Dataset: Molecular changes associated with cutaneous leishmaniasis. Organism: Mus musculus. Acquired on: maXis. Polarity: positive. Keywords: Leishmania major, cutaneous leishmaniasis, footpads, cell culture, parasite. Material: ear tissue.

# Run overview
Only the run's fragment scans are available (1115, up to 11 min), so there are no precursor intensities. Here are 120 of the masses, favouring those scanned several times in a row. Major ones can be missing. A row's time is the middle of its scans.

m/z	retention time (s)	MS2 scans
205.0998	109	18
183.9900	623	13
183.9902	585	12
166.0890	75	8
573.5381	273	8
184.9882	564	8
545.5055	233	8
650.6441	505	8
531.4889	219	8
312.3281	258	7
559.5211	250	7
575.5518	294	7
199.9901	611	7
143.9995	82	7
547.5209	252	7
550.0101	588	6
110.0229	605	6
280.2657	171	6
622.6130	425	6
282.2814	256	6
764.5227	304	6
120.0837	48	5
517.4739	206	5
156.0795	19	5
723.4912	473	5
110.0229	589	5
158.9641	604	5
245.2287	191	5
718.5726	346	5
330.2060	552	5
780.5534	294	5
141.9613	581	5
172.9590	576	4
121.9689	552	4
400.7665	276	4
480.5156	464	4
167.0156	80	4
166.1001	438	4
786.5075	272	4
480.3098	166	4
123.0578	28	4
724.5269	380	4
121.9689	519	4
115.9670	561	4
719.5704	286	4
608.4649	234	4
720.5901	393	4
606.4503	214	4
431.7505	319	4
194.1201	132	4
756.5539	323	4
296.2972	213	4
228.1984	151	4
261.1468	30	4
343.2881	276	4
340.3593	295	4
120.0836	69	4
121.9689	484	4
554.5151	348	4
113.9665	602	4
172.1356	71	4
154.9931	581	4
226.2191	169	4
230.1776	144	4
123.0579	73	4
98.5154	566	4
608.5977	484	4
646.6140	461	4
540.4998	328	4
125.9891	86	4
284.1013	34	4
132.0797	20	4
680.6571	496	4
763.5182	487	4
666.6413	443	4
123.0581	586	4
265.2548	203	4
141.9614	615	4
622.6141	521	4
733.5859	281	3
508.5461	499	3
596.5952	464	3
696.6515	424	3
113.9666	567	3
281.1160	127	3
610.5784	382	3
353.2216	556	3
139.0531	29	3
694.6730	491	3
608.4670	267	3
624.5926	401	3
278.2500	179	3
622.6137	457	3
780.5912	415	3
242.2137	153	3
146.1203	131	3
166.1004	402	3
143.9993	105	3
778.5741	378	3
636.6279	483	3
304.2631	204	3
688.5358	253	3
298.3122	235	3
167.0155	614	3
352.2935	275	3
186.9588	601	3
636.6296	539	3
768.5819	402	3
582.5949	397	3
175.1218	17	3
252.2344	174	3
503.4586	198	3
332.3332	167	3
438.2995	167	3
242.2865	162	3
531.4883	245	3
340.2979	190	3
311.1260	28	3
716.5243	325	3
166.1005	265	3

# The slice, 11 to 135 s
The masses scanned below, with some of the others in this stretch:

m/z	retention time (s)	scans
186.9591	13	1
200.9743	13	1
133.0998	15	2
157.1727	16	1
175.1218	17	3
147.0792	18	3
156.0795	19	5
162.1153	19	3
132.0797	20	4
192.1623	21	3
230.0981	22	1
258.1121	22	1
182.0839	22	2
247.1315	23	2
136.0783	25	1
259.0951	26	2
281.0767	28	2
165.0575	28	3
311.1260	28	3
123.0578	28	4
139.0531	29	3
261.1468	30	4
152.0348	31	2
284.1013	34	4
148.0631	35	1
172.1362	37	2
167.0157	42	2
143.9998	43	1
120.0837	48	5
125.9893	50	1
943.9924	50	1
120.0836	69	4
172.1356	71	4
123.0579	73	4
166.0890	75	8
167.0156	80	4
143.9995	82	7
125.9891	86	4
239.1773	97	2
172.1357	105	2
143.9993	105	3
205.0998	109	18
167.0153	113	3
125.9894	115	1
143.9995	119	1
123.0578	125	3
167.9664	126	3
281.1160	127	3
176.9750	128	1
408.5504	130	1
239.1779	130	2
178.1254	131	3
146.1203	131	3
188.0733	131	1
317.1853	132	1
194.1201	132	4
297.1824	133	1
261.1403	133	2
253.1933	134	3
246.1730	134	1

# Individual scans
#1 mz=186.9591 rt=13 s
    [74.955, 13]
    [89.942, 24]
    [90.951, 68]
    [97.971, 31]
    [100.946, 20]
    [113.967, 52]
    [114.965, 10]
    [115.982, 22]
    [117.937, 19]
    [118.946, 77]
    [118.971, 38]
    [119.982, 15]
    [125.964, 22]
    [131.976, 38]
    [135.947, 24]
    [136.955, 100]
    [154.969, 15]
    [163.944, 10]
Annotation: Reads as inorganic or metal-containing ion. Estimated probability 0.80.

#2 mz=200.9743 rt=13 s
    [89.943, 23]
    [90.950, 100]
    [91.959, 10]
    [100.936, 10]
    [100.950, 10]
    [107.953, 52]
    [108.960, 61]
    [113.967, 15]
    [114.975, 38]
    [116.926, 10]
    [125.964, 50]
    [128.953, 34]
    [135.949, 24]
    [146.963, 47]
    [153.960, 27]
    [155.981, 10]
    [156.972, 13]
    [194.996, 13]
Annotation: Reads as inorganic or metal-containing ion. A better scan would help confirm this. Estimated probability 0.78.

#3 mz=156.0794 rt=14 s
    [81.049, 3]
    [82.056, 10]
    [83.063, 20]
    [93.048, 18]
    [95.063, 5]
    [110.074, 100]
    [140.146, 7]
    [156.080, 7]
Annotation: Losses from the precursor: CH2O2 to 110.074. Candidate ion formulas, none certain: C4H15NO3P+, score 0.21.

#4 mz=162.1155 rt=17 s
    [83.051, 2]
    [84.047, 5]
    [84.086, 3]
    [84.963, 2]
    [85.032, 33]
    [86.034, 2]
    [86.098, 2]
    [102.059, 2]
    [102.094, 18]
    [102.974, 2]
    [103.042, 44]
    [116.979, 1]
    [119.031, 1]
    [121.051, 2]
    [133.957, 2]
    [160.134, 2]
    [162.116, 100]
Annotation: Losses from the precursor: C3H9N to 103.042, C2H4O2 to 102.094.

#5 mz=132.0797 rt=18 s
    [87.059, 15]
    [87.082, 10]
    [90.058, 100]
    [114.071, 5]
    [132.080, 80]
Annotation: Losses from the precursor: CH3NO to 87.059.

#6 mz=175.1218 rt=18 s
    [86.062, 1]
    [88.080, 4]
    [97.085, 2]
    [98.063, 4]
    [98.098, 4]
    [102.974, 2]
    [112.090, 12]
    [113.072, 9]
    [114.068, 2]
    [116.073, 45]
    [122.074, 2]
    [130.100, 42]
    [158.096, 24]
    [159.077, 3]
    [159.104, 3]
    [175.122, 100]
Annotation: Losses from the precursor: NH3 to 158.096, CH3NO to 130.100.

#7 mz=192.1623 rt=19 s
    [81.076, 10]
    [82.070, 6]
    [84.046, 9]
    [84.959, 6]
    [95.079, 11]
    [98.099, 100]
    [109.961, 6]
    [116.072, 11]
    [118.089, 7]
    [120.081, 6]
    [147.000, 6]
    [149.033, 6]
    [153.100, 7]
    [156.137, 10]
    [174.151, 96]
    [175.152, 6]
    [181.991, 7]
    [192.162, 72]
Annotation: Losses from the precursor: H2O to 174.151.

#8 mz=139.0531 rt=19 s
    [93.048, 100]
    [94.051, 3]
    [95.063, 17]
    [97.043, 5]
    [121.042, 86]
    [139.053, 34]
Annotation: Losses from the precursor: H2O to 121.042, CO2 to 95.063, CH2O2 to 93.048. Candidate ion formulas, none certain: C4H12O3P+, score 0.42.

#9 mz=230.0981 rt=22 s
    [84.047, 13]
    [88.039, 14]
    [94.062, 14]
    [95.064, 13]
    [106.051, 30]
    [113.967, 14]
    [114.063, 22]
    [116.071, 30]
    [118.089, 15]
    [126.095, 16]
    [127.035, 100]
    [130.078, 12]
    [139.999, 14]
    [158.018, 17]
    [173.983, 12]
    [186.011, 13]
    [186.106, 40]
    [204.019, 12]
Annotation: Unassigned.

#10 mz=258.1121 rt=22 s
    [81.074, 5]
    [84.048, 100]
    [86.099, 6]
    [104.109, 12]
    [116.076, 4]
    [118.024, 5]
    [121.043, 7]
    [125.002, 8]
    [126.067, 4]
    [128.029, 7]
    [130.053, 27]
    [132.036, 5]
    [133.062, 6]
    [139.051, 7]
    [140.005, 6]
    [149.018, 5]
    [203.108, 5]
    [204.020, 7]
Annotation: Ion formula probably C8H21NO6P+. A better scan would help confirm this. Much of the strong signal is not assigned to this ion.

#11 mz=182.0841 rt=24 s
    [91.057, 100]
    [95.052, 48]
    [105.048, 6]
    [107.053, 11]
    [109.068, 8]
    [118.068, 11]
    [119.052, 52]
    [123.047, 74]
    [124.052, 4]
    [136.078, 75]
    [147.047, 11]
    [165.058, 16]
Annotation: Losses from the precursor: NH3 to 165.058, H2O + NH3 to 147.047, CH2O2 to 136.078, C2H5NO2 to 107.053. Candidate ion formulas, none certain: C6H16NO3S+, score 0.90. Top candidate: [M+H]+ of C6H15NO3S. If C6H16NO3S+: assigned ions: 165.058 C6H13O3S+, 147.047 C6H11O2S+, 136.078 C5H14NOS+, 123.047 C4H11O2S+, 119.052 C5H11OS+, 118.068 C5H12NS+, 107.053 C4H11OS+, 91.057 C4H11S+.

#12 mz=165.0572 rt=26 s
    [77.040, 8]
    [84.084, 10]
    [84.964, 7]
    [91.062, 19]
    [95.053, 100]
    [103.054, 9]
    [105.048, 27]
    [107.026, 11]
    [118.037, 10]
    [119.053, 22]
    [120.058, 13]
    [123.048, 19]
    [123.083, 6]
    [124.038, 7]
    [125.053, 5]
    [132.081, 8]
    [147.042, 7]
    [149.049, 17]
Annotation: Losses from the precursor: C2H2O to 123.048, CH2O2 to 119.053.

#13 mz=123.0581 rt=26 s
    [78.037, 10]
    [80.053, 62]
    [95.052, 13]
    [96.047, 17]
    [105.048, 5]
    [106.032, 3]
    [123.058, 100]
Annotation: Losses from the precursor: HCN to 96.047, HNCO to 80.053, CH3NO to 78.037.

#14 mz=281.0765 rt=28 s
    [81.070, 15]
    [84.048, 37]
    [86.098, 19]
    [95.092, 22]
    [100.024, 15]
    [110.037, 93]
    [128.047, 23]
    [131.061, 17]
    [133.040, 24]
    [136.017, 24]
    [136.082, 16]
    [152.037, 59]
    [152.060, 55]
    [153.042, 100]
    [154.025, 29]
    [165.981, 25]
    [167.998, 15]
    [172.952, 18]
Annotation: Ion formula probably C10H14N2NaO6+. This ion alone may not settle the call. Estimated probability 0.86.
Peak formulas, by exact mass:
133.040: C7H5N2O+
131.061: C8H7N2+
128.047: C7H7NNa+
81.070: C6H9+

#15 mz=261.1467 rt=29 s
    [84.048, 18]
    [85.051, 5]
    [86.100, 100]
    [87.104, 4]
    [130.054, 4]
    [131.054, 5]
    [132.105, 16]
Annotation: Ion formula probably C11H21N2O5+. A better scan would help confirm this. Much of the strong signal is not assigned to this ion.

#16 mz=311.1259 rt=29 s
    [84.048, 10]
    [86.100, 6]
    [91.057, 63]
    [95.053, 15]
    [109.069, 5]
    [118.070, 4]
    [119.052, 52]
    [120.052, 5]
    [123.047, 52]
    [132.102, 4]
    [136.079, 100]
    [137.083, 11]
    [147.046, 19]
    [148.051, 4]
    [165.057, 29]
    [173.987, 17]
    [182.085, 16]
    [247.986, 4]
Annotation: Ion formula C14H19N2O6+; adduct and structure open. A better scan would help confirm this. Much of the strong signal is not assigned to this ion.

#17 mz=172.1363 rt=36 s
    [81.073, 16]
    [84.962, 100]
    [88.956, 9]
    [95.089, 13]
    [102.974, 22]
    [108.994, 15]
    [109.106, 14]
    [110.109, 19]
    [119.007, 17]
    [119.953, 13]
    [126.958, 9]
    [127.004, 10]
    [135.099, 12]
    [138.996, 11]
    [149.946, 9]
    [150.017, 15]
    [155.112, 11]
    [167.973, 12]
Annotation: Reads as inorganic or metal-containing ion. A better scan would help confirm this. Estimated probability 0.78.

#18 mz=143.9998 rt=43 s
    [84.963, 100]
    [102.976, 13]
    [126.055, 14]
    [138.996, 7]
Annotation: Reads as inorganic or metal-containing ion. Estimated probability 0.80.

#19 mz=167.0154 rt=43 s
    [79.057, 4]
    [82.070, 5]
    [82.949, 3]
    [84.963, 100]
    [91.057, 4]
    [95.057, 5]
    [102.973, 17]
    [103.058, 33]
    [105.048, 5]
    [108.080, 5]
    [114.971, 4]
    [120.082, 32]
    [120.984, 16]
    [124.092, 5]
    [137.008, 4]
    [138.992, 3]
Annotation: Reads as inorganic or metal-containing ion. A better scan would help confirm this. Estimated probability 0.50.

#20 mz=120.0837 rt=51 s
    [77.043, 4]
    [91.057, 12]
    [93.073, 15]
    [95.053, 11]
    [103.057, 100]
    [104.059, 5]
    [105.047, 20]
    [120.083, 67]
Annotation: Ion formula probably C5H14NS+. This spectrum alone may not be enough to confirm it. Estimated probability 0.78.
Peak formulas, by exact mass:
120.083: C5H14NS+ (precursor)
103.057: C5H11S+
91.057: C4H11S+
77.043: C3H9S+

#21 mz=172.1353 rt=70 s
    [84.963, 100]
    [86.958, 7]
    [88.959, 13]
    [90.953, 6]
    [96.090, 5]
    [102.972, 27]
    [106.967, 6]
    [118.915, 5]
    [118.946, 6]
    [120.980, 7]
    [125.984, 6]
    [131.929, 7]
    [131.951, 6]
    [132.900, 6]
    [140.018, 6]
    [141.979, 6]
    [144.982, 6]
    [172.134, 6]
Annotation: Reads as inorganic or metal-containing ion. Estimated probability 0.80.

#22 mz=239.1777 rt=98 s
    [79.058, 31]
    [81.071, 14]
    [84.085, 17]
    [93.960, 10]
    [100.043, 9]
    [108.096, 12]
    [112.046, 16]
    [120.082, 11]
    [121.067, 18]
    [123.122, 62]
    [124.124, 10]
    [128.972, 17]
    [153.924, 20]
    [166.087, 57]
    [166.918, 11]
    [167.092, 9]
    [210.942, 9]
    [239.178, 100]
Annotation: No annotation.

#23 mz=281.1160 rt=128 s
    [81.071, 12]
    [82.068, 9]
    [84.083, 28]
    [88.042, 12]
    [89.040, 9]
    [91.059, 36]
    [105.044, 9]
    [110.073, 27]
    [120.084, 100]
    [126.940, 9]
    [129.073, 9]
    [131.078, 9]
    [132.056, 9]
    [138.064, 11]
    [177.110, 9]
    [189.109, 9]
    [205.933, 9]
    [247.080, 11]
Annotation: Candidate ion formulas, none certain: C10H21N2O5S+, score 0.11.

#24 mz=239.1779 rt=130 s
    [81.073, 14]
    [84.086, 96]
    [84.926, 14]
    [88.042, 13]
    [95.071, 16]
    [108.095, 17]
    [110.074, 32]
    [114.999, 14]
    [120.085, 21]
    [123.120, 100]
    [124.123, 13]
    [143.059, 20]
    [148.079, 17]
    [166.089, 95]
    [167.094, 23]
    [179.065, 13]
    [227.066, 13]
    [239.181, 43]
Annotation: Unassigned.

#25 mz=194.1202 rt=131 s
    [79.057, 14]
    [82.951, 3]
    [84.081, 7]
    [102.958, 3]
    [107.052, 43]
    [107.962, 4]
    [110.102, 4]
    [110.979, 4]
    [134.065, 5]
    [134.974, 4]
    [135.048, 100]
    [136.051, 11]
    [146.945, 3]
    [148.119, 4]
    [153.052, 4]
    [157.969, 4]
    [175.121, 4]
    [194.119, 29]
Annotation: Candidate ion formulas, none certain: C8H20NO2S+, score 0.40.

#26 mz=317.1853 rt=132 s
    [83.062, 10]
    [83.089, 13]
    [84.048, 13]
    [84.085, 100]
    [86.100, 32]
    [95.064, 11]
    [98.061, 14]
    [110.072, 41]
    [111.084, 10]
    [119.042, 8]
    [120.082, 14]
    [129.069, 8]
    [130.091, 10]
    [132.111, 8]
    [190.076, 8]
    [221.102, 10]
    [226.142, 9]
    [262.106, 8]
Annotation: No confident match or formula.

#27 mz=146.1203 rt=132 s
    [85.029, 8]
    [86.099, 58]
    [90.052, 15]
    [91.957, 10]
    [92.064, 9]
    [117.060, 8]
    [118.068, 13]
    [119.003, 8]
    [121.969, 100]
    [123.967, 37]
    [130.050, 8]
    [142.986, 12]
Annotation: Losses from the precursor: C2H4O2 to 86.099.

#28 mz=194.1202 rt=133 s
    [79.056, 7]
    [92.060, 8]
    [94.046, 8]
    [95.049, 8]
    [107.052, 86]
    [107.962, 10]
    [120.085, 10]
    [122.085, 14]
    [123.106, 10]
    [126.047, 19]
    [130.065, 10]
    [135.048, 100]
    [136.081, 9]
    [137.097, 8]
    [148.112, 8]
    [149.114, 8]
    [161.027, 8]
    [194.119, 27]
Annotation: Losses from the precursor: C3H9N to 135.048. Candidate ion formulas, none certain: C8H20NO2S+, score 0.39.

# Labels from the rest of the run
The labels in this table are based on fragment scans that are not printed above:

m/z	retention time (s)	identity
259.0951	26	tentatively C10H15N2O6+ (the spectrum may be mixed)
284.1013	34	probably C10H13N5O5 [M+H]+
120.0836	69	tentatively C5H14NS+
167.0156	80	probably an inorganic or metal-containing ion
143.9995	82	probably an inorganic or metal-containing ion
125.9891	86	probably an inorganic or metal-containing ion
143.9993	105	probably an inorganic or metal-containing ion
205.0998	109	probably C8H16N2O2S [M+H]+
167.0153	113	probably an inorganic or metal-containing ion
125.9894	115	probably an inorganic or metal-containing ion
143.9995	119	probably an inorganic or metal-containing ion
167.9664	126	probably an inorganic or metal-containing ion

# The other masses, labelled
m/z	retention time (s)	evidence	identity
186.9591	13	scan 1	probably an inorganic or metal-containing ion
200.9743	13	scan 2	probably an inorganic or metal-containing ion
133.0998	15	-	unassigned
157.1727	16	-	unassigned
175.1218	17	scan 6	unassigned
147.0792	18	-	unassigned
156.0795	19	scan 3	unassigned
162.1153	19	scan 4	unassigned
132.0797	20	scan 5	unassigned
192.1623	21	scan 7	unassigned
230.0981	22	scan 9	unassigned
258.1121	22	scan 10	tentatively C8H21NO6P+ (the spectrum may be mixed)
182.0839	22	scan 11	unassigned
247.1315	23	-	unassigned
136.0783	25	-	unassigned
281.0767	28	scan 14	tentatively C10H14N2NaO6+
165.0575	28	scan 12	unassigned
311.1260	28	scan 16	probably C14H19N2O6+ (the spectrum may be mixed)
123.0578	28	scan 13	unassigned
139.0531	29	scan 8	unassigned
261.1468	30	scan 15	tentatively C11H21N2O5+ (the spectrum may be mixed)
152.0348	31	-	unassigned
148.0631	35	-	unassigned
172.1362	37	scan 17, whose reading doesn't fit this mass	unassigned
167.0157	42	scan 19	probably an inorganic or metal-containing ion
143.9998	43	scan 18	probably an inorganic or metal-containing ion
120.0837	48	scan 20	tentatively C5H14NS+
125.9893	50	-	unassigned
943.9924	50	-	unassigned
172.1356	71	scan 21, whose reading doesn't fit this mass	unassigned
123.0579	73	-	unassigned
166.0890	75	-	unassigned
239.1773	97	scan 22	unassigned
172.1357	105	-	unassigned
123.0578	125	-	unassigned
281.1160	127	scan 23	unassigned
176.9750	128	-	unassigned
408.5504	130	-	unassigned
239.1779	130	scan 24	unassigned
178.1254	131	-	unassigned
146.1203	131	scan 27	unassigned
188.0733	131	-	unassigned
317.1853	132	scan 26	unassigned
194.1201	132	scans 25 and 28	unassigned
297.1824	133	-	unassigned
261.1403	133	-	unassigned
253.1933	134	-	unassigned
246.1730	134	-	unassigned